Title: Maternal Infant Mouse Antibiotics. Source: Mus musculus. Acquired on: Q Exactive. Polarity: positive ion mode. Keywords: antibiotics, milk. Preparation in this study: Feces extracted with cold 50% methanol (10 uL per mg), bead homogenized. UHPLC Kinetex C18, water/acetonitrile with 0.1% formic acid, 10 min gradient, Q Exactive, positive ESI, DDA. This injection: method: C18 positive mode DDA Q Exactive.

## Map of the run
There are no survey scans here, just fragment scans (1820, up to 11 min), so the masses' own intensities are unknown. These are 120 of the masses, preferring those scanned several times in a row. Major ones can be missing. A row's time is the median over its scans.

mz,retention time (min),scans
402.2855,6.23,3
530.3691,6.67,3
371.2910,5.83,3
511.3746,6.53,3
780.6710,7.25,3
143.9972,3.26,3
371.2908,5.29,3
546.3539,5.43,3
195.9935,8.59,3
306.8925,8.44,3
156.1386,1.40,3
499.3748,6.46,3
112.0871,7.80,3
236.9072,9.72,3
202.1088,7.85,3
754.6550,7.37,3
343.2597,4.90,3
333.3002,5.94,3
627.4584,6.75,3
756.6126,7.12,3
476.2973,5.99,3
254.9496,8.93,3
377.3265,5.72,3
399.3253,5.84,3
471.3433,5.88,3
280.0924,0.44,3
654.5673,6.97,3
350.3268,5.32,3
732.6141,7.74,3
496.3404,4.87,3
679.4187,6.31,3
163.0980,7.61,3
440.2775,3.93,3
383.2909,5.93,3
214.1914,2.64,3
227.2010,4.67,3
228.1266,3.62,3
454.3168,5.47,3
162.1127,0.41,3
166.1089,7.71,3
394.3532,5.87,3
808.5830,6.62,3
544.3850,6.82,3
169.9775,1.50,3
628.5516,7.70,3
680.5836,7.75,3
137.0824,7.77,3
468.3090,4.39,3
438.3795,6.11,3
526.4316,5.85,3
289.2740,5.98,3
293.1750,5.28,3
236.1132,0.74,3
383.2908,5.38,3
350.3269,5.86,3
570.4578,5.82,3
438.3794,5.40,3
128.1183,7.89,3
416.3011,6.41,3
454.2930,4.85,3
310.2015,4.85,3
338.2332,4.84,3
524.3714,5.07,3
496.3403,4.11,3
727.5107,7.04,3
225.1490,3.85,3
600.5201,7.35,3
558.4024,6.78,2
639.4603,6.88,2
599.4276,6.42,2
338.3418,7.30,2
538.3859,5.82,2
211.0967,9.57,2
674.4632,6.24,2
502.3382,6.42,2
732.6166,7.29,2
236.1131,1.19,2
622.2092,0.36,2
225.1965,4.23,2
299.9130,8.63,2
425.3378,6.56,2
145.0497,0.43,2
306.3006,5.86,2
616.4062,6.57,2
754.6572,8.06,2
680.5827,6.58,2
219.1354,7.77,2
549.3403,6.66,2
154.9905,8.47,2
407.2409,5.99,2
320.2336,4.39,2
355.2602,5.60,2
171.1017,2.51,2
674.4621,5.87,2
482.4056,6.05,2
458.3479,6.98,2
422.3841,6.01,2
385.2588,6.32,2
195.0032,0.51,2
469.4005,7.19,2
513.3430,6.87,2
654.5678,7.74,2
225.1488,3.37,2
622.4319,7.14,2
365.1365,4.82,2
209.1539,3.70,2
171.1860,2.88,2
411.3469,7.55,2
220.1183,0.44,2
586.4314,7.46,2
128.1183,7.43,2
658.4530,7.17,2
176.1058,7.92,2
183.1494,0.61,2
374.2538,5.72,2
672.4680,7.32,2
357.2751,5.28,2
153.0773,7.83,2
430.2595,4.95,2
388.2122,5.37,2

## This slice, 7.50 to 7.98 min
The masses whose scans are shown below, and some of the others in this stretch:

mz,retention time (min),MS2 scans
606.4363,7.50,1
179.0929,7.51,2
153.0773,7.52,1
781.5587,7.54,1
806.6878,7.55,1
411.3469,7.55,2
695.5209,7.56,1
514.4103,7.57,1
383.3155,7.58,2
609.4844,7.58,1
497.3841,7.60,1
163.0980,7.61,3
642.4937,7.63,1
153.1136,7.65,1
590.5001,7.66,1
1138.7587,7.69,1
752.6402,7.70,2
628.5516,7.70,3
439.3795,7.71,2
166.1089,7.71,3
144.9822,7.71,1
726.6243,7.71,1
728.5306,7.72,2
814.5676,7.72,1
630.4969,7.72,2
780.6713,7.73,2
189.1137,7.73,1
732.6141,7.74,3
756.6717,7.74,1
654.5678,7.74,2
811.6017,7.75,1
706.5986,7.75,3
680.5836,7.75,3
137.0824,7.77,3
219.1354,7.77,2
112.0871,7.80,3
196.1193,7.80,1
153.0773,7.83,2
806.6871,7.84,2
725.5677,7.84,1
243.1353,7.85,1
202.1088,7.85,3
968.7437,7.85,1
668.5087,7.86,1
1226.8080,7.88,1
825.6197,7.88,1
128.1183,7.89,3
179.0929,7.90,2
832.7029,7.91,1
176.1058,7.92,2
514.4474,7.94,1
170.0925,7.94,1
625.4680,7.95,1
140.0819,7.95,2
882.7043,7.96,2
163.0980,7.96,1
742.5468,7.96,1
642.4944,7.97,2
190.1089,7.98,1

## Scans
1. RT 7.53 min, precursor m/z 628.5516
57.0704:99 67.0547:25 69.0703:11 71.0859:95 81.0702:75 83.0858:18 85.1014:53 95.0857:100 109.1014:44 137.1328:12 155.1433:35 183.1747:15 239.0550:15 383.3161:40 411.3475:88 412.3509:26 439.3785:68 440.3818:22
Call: [M+NH4]+ of TG 34:0, C37H70O6 (rule-based lipid annotation). Only the total of carbons and double bonds is known.
Peak assignments:
- 57.0704 = C4H9+
- 67.0547 = C5H7+
- 69.0703 = C5H9+
- 71.0859 = C5H11+
- 81.0702 = C6H9+
- 83.0858 = C6H11+
- 85.1014 = C6H13+
- 95.0857 = C7H11+
- 109.1014 = C8H13+
- 137.1328 = C10H17+
- 155.1433 = C10H19O+
- 183.1747 = C12H23O+
- 383.3161 = C23H43O4+
- 411.3475 = C25H47O4+
- 439.3785 = C27H51O4+

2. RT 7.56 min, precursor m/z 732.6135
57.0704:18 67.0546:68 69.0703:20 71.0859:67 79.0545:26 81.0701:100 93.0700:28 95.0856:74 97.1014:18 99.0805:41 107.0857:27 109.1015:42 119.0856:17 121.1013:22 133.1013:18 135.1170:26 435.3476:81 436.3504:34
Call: C45H82NO6+; most likely C45H78O6 as [M+NH4]+. No structure assigned.
Peak assignments:
- 57.0704 = C4H9+
- 67.0546 = C5H7+
- 69.0703 = C5H9+
- 71.0859 = C5H11+
- 79.0545 = C6H7+
- 81.0701 = C6H9+
- 93.0700 = C7H9+
- 95.0856 = C7H11+
- 97.1014 = C7H13+
- 99.0805 = C6H11O+
- 107.0857 = C8H11+
- 109.1015 = C8H13+
- 119.0856 = C9H11+
- 121.1013 = C9H13+
- 133.1013 = C10H13+
- 135.1170 = C10H15+
- 435.3476 = C27H47O4+

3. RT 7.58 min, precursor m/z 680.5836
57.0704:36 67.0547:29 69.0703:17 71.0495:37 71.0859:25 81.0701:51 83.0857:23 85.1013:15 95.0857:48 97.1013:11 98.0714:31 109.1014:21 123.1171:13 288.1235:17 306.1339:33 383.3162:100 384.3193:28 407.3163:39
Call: C41H78NO6+; most likely C41H74O6 as [M+NH4]+. No structure assigned. Likely class: Glycerolipids.
Peak assignments:
- 57.0704 = C4H9+
- 67.0547 = C5H7+
- 69.0703 = C5H9+
- 71.0495 = C4H7O+
- 71.0859 = C5H11+
- 81.0701 = C6H9+
- 83.0857 = C6H11+
- 85.1013 = C6H13+
- 95.0857 = C7H11+
- 97.1013 = C7H13+
- 109.1014 = C8H13+
- 123.1171 = C9H15+
- 383.3162 = C23H43O4+
- 407.3163 = C25H43O4+

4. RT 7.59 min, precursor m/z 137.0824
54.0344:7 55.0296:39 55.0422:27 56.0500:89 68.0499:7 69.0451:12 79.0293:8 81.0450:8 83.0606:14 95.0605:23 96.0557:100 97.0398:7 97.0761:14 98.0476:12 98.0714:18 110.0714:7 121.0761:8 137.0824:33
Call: Composition C6H9N4+; not identified further.
Peak assignments:
- 54.0344 = C3H4N+ (loss of C3H5N3)
- 55.0296 = C2H3N2+ (loss of C4H6N2)
- 56.0500 = C3H6N+ (loss of C3H3N3)
- 68.0499 = C4H6N+ (loss of C2H3N3)
- 69.0451 = C3H5N2+ (loss of C3H4N2)
- 79.0293 = C4H3N2+ (loss of C2H6N2)
- 81.0450 = C4H5N2+ (loss of C2H4N2)
- 83.0606 = C4H7N2+ (loss of C2H2N2)
- 95.0605 = C5H7N2+ (loss of CH2N2)
- 96.0557 = C4H6N3+ (loss of C2H3N)
- 97.0761 = C5H9N2+ (loss of CN2)
- 98.0714 = C4H8N3+ (loss of C2HN)
- 110.0714 = C5H8N3+ (loss of HCN)
- 137.0824 = C6H9N4+ precursor

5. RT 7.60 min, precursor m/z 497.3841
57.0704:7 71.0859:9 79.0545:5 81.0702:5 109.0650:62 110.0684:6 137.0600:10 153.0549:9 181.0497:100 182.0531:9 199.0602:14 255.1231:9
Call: Ion formula probably C29H53O6+.
Peak assignments:
- 57.0704 = C4H9+
- 71.0859 = C5H11+
- 79.0545 = C6H7+
- 81.0702 = C6H9+
- 109.0650 = C7H9O+
- 137.0600 = C8H9O2+
- 153.0549 = C8H9O3+
- 181.0497 = C9H9O4+
- 199.0602 = C9H11O5+
- 255.1231 = C13H19O5+
Ranked candidates for C29H52O6 [M+H]+:
- 2,3-bis(decoxycarbonyl)cyclohexane-1-carboxylic acid, CCCCCCCCCCOC(=O)C1CCCC(C(=O)O)C1C(=O)OCCCCCCCCCC 4%
- CC(C)CCCCCCCOC(=O)C1CCCC(C(=O)O)C1C(=O)OCCCCCCCC(C)C 4%
- 2,6-bis(decoxycarbonyl)cyclohexane-1-carboxylic acid, CCCCCCCCCCOC(=O)C1CCCC(C(=O)OCCCCCCCCCC)C1C(=O)O 4%
- CC(C)CCCCCCCOC(=O)C1CCC(C(=O)O)CC1C(=O)OCCCCCCCC(C)C 4%
- none of these 84%

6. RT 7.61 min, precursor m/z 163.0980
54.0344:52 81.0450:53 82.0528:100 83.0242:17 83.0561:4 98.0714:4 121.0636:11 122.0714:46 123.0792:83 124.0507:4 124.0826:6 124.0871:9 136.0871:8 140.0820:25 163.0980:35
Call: Composition C8H11N4+; not identified further.
Peak assignments:
- 54.0344 = C3H4N+
- 81.0450 = C4H5N2+ (loss of C4H6N2)
- 98.0714 = C4H8N3+ (loss of C4H3N)
- 121.0636 = C6H7N3+•
- 122.0714 = C6H8N3+ (loss of C2H3N)
- 123.0792 = C6H9N3+•
- 124.0871 = C6H10N3+ (loss of C2HN)
- 136.0871 = C7H10N3+ (loss of HCN)
- 163.0980 = C8H11N4+ precursor

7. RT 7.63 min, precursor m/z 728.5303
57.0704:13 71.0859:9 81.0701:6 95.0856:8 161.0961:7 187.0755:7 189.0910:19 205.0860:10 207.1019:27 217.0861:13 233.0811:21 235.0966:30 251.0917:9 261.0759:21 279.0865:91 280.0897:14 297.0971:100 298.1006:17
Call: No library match. No confident formula. Low-mass fragments fit 95.0856 C7H11+, 81.0701 C6H9+, 71.0859 C5H11+, 57.0704 C4H9+.

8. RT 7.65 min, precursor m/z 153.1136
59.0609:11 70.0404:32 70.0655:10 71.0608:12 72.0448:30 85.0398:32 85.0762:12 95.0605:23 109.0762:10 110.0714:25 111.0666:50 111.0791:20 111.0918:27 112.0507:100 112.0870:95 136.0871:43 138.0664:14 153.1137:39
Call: Composition C7H13N4+; not identified further.
Peak assignments:
- 59.0609 = C2H7N2+ (loss of C5H6N2)
- 70.0655 = C4H8N+ (loss of C3H5N3)
- 71.0608 = C3H7N2+ (loss of C4H6N2)
- 85.0762 = C4H9N2+ (loss of C3H4N2)
- 95.0605 = C5H7N2+ (loss of C2H6N2)
- 109.0762 = C6H9N2+ (loss of CH4N2)
- 110.0714 = C5H8N3+ (loss of C2H5N)
- 111.0666 = C4H7N4+ (loss of C3H6)
- 111.0918 = C6H11N2+ (loss of CH2N2)
- 112.0870 = C5H10N3+ (loss of C2H3N)
- 136.0871 = C7H10N3+ (loss of NH3)
- 153.1137 = C7H13N4+ precursor

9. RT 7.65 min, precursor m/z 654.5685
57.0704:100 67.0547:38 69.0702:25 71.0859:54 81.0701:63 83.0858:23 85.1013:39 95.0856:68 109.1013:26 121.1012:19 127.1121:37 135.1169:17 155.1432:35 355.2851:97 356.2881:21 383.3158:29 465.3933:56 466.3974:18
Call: Level 3: TG 36:1 | C39H72O6 | [M+NH4]+. Only the total of carbons and double bonds is known.
Peak assignments:
- 57.0704 = C4H9+
- 67.0547 = C5H7+
- 69.0702 = C5H9+
- 71.0859 = C5H11+
- 81.0701 = C6H9+
- 83.0858 = C6H11+
- 85.1013 = C6H13+
- 95.0856 = C7H11+
- 109.1013 = C8H13+
- 121.1012 = C9H13+
- 127.1121 = C8H15O+
- 135.1169 = C10H15+
- 155.1432 = C10H19O+
- 355.2851 = C21H39O4+
- 383.3158 = C23H43O4+
- 465.3933 = C29H53O4+

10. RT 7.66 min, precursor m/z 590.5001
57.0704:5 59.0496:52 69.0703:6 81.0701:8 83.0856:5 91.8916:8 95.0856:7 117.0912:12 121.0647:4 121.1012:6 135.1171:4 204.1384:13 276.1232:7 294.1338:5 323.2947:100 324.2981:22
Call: C33H68NO7+; most likely C33H64O7 as [M+NH4]+. No structure assigned. Likely class: Fatty Acyls.
Peak assignments:
- 57.0704 = C4H9+
- 59.0496 = C3H7O+
- 69.0703 = C5H9+
- 81.0701 = C6H9+
- 83.0856 = C6H11+
- 95.0856 = C7H11+
- 117.0912 = C6H13O2+
- 121.0647 = C8H9O+
- 121.1012 = C9H13+
- 135.1171 = C10H15+
- 204.1384 = C13H18NO+
- 323.2947 = C21H39O2+

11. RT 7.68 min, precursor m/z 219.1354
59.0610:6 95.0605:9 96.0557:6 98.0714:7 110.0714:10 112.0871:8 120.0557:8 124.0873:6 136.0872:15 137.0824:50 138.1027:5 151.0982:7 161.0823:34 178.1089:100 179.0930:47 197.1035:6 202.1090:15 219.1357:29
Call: Composition C10H15N6+; not identified further.
Peak assignments:
- 59.0610 = C2H7N2+
- 95.0605 = C5H7N2+
- 96.0557 = C4H6N3+
- 98.0714 = C4H8N3+
- 110.0714 = C5H8N3+
- 112.0871 = C5H10N3+
- 120.0557 = C6H6N3+ (loss of C4H9N3)
- 124.0873 = C6H10N3+ (loss of C4H5N3)
- 136.0872 = C7H10N3+ (loss of C3H5N3)
- 137.0824 = C6H9N4+ (loss of C4H6N2)
- 138.1027 = C7H12N3+ (loss of C3H3N3)
- 151.0982 = C7H11N4+ (loss of C3H4N2)
- 161.0823 = C8H9N4+ (loss of C2H6N2)
- 178.1089 = C8H12N5+ (loss of C2H3N)
- 202.1090 = C10H12N5+ (loss of NH3)
- 219.1357 = C10H15N6+ precursor

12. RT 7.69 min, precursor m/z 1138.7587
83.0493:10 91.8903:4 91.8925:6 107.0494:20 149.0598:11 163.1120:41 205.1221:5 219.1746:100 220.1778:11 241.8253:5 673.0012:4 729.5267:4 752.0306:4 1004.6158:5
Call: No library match. No confident formula. Low-mass fragments fit 163.1120 C11H15O+, 107.0494 C7H7O+, 83.0493 C5H7O+.

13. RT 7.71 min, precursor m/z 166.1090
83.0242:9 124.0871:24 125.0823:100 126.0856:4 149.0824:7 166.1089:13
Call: Composition C7H12N5+; not identified further.
Peak assignments:
- 124.0871 = C6H10N3+ (loss of CH2N2)
- 125.0823 = C5H9N4+ (loss of C2H3N)
- 149.0824 = C7H9N4+ (loss of NH3)
- 166.1089 = C7H12N5+ precursor

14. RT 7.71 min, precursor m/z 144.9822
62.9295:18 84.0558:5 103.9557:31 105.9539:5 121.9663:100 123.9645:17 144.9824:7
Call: Likely inorganic or metal-containing ion.

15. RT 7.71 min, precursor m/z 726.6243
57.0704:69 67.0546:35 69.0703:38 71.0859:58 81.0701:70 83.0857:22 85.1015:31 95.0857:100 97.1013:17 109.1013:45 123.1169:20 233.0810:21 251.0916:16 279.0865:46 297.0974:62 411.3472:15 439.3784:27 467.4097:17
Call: Ion formula probably C43H84NO7+.
Peak assignments:
- 57.0704 = C4H9+
- 67.0546 = C5H7+
- 69.0703 = C5H9+
- 71.0859 = C5H11+
- 81.0701 = C6H9+
- 83.0857 = C6H11+
- 85.1015 = C6H13+
- 95.0857 = C7H11+
- 97.1013 = C7H13+
- 109.1013 = C8H13+
- 123.1169 = C9H15+
- 233.0810 = C13H13O4+
- 251.0916 = C13H15O5+
- 411.3472 = C25H47O4+
- 439.3784 = C27H51O4+
- 467.4097 = C29H55O4+

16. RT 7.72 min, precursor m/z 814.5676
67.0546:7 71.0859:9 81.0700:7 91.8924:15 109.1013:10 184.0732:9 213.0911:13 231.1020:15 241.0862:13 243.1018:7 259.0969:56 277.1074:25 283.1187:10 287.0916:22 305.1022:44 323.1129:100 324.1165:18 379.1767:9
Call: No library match. No confident formula. Low-mass fragments fit 109.1013 C8H13+, 81.0700 C6H9+, 71.0859 C5H11+, 67.0546 C5H7+.

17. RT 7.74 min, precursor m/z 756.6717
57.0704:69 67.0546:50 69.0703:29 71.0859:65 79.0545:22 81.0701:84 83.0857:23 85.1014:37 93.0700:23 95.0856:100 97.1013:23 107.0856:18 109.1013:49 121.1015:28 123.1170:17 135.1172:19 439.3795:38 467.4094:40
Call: Ion formula probably C45H90NO7+.
Peak assignments:
- 57.0704 = C4H9+
- 67.0546 = C5H7+
- 69.0703 = C5H9+
- 71.0859 = C5H11+
- 79.0545 = C6H7+
- 81.0701 = C6H9+
- 83.0857 = C6H11+
- 85.1014 = C6H13+
- 93.0700 = C7H9+
- 95.0856 = C7H11+
- 97.1013 = C7H13+
- 107.0856 = C8H11+
- 109.1013 = C8H13+
- 121.1015 = C9H13+
- 123.1170 = C9H15+
- 135.1172 = C10H15+
- 439.3795 = C27H51O4+
- 467.4094 = C29H55O4+

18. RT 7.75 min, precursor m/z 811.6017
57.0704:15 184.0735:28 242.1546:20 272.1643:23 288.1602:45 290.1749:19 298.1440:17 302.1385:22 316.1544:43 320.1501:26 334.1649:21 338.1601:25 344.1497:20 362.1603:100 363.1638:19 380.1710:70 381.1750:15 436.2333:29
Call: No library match. No confident formula. Low-mass fragments fit 57.0704 C4H9+.

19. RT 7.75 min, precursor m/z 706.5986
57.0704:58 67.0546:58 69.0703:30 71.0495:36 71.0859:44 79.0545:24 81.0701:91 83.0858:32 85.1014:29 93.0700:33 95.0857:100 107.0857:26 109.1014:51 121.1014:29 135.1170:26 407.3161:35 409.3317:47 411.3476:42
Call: C43H80NO6+; most likely C43H76O6 as [M+NH4]+. No structure assigned. Likely class: Glycerolipids.
Peak assignments:
- 57.0704 = C4H9+
- 67.0546 = C5H7+
- 69.0703 = C5H9+
- 71.0495 = C4H7O+
- 71.0859 = C5H11+
- 79.0545 = C6H7+
- 81.0701 = C6H9+
- 83.0858 = C6H11+
- 85.1014 = C6H13+
- 93.0700 = C7H9+
- 95.0857 = C7H11+
- 107.0857 = C8H11+
- 109.1014 = C8H13+
- 121.1014 = C9H13+
- 135.1170 = C10H15+
- 407.3161 = C25H43O4+
- 409.3317 = C25H45O4+
- 411.3476 = C25H47O4+

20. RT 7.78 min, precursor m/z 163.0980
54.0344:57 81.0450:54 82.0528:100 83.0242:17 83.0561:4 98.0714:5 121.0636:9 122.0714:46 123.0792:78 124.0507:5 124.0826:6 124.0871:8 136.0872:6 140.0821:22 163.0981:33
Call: Composition C8H11N4+; not identified further.
Peak assignments:
- 54.0344 = C3H4N+
- 81.0450 = C4H5N2+ (loss of C4H6N2)
- 98.0714 = C4H8N3+ (loss of C4H3N)
- 122.0714 = C6H8N3+ (loss of C2H3N)
- 123.0792 = C6H9N3+•
- 124.0871 = C6H10N3+ (loss of C2HN)
- 136.0872 = C7H10N3+ (loss of HCN)
- 163.0981 = C8H11N4+ precursor

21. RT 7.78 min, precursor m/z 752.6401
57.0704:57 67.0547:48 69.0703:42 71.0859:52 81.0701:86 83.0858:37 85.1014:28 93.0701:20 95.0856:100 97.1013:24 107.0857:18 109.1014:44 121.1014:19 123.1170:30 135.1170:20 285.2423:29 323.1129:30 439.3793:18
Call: Ion formula probably C45H86NO7+.
Peak assignments:
- 57.0704 = C4H9+
- 67.0547 = C5H7+
- 69.0703 = C5H9+
- 71.0859 = C5H11+
- 81.0701 = C6H9+
- 83.0858 = C6H11+
- 85.1014 = C6H13+
- 93.0701 = C7H9+
- 95.0856 = C7H11+
- 97.1013 = C7H13+
- 107.0857 = C8H11+
- 109.1014 = C8H13+
- 121.1014 = C9H13+
- 123.1170 = C9H15+
- 135.1170 = C10H15+
- 285.2423 = C17H33O3+
- 439.3793 = C27H51O4+

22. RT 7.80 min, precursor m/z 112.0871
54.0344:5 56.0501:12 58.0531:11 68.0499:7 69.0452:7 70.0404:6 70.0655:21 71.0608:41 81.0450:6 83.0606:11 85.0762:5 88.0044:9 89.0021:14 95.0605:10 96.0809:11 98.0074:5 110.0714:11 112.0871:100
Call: Composition C5H10N3+; not identified further.
Peak assignments:
- 54.0344 = C3H4N+ (loss of C2H6N2)
- 56.0501 = C3H6N+ (loss of C2H4N2)
- 68.0499 = C4H6N+ (loss of CH4N2)
- 69.0452 = C3H5N2+ (loss of C2H5N)
- 70.0655 = C4H8N+ (loss of CH2N2)
- 71.0608 = C3H7N2+ (loss of C2H3N)
- 81.0450 = C4H5N2+ (loss of CH5N)
- 83.0606 = C4H7N2+ (loss of CH3N)
- 85.0762 = C4H9N2+ (loss of HCN)
- 95.0605 = C5H7N2+ (loss of NH3)
- 112.0871 = C5H10N3+ precursor

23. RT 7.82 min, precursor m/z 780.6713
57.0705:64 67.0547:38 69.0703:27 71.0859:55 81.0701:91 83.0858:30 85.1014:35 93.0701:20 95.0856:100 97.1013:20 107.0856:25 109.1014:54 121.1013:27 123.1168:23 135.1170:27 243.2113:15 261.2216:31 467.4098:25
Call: C47H90NO7+; most likely C47H86O7 as [M+NH4]+. No structure assigned.
Peak assignments:
- 57.0705 = C4H9+
- 67.0547 = C5H7+
- 69.0703 = C5H9+
- 71.0859 = C5H11+
- 81.0701 = C6H9+
- 83.0858 = C6H11+
- 85.1014 = C6H13+
- 93.0701 = C7H9+
- 95.0856 = C7H11+
- 97.1013 = C7H13+
- 107.0856 = C8H11+
- 109.1014 = C8H13+
- 121.1013 = C9H13+
- 123.1168 = C9H15+
- 135.1170 = C10H15+
- 243.2113 = C18H27+
- 261.2216 = C18H29O+
- 467.4098 = C29H55O4+

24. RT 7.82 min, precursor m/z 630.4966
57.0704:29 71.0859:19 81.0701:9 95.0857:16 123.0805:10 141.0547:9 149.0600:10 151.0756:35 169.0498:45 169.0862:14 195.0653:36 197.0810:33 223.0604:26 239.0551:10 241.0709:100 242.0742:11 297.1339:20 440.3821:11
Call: C35H68NO8+; most likely C35H64O8 as [M+NH4]+. No structure assigned.
Peak assignments:
- 57.0704 = C4H9+
- 71.0859 = C5H11+
- 81.0701 = C6H9+
- 95.0857 = C7H11+
- 123.0805 = C8H11O+
- 141.0547 = C7H9O3+
- 149.0600 = C9H9O2+
- 151.0756 = C9H11O2+
- 169.0498 = C8H9O4+
- 169.0862 = C9H13O3+
- 195.0653 = C10H11O4+
- 197.0810 = C10H13O4+
- 223.0604 = C11H11O5+
- 239.0551 = C11H11O6+
- 241.0709 = C11H13O6+
- 297.1339 = C15H21O6+

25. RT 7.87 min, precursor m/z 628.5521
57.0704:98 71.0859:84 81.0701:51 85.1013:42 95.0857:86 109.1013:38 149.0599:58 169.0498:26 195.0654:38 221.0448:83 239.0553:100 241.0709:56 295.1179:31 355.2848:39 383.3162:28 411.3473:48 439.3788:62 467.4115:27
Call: triacylglycerol; TG 34:0; C37H70O6; [M+NH4]+.
Peak assignments:
- 57.0704 = C4H9+
- 71.0859 = C5H11+
- 81.0701 = C6H9+
- 85.1013 = C6H13+
- 95.0857 = C7H11+
- 109.1013 = C8H13+
- 149.0599 = C9H9O2+
- 169.0498 = C8H9O4+
- 195.0654 = C10H11O4+
- 355.2848 = C21H39O4+
- 383.3162 = C23H43O4+
- 411.3473 = C25H47O4+
- 439.3788 = C27H51O4+
- 467.4115 = C29H55O4+

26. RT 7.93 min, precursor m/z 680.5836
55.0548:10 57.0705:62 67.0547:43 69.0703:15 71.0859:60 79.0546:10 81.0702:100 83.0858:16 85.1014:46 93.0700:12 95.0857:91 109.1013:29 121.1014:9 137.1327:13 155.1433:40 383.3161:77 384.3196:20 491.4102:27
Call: Level 3: TG 38:2 | C41H74O6 | [M+NH4]+. Only the total of carbons and double bonds is known.
Peak assignments:
- 55.0548 = C4H7+
- 57.0705 = C4H9+
- 67.0547 = C5H7+
- 69.0703 = C5H9+
- 71.0859 = C5H11+
- 79.0546 = C6H7+
- 81.0702 = C6H9+
- 83.0858 = C6H11+
- 85.1014 = C6H13+
- 93.0700 = C7H9+
- 95.0857 = C7H11+
- 109.1013 = C8H13+
- 121.1014 = C9H13+
- 137.1327 = C10H17+
- 155.1433 = C10H19O+
- 383.3161 = C23H43O4+
- 491.4102 = C31H55O4+

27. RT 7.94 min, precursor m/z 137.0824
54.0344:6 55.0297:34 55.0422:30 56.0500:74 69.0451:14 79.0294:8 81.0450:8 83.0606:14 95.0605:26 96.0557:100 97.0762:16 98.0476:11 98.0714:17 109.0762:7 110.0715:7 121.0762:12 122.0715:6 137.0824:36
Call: Composition C6H9N4+; not identified further.
Peak assignments:
- 54.0344 = C3H4N+ (loss of C3H5N3)
- 55.0297 = C2H3N2+ (loss of C4H6N2)
- 56.0500 = C3H6N+ (loss of C3H3N3)
- 69.0451 = C3H5N2+ (loss of C3H4N2)
- 79.0294 = C4H3N2+ (loss of C2H6N2)
- 81.0450 = C4H5N2+ (loss of C2H4N2)
- 83.0606 = C4H7N2+ (loss of C2H2N2)
- 95.0605 = C5H7N2+ (loss of CH2N2)
- 96.0557 = C4H6N3+ (loss of C2H3N)
- 97.0762 = C5H9N2+ (loss of CN2)
- 98.0714 = C4H8N3+ (loss of C2HN)
- 110.0715 = C5H8N3+ (loss of HCN)
- 137.0824 = C6H9N4+ precursor

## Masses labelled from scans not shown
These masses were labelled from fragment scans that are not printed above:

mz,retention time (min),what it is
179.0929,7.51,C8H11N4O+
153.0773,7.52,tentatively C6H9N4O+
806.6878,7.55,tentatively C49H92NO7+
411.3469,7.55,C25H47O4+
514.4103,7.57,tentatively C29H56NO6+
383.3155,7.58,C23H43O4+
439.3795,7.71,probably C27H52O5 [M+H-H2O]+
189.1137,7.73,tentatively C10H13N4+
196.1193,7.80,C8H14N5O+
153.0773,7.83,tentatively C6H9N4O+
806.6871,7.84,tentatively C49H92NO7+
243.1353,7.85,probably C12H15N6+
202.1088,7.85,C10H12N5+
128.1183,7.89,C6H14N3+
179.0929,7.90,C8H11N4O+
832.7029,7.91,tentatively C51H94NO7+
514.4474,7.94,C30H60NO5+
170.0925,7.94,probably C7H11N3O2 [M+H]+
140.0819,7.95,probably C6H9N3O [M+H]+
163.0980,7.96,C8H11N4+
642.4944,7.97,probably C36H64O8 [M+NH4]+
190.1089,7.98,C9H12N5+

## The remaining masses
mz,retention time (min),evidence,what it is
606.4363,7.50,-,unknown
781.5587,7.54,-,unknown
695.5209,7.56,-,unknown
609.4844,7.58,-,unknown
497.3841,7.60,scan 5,tentatively C29H53O6+
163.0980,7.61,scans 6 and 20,C8H11N4+
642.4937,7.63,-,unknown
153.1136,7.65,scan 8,C7H13N4+
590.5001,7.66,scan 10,probably C33H64O7 [M+NH4]+
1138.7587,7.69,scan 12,unknown
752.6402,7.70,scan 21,tentatively C45H86NO7+
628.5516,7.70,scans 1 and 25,"TG 34:0, C37H70O6 [M+NH4]+"
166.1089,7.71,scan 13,C7H12N5+
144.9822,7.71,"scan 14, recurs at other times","probably an inorganic or metal-containing ion (perhaps background, or a peak's tail)"
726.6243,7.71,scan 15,tentatively C43H84NO7+
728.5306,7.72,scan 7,unknown
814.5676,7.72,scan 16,unknown
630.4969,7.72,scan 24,probably C35H64O8 [M+NH4]+
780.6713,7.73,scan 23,probably C47H86O7 [M+NH4]+
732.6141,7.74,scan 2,probably C45H78O6 [M+NH4]+
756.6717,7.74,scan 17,tentatively C45H90NO7+
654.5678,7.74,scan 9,"TG 36:1, C39H72O6 [M+NH4]+"
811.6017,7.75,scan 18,unknown
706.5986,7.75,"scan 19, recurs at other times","probably C43H76O6 [M+NH4]+ (perhaps background, or a peak's tail)"
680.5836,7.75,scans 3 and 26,"TG 38:2, C41H74O6 [M+NH4]+"
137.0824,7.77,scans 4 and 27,C6H9N4+
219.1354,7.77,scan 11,C10H15N6+
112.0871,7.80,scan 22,C5H10N3+
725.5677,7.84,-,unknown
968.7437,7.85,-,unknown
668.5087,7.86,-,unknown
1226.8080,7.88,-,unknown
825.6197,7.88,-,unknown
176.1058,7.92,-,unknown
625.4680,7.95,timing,probably [M+H]+ of the molecule that gives 642.4944 (C36H64O8)
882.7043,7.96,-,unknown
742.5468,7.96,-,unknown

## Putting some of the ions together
- At 7.97 min, 2 masses probably come from one molecule, C36H64O8: 642.4944 [M+NH4]+ and 625.4680 [M+H]+.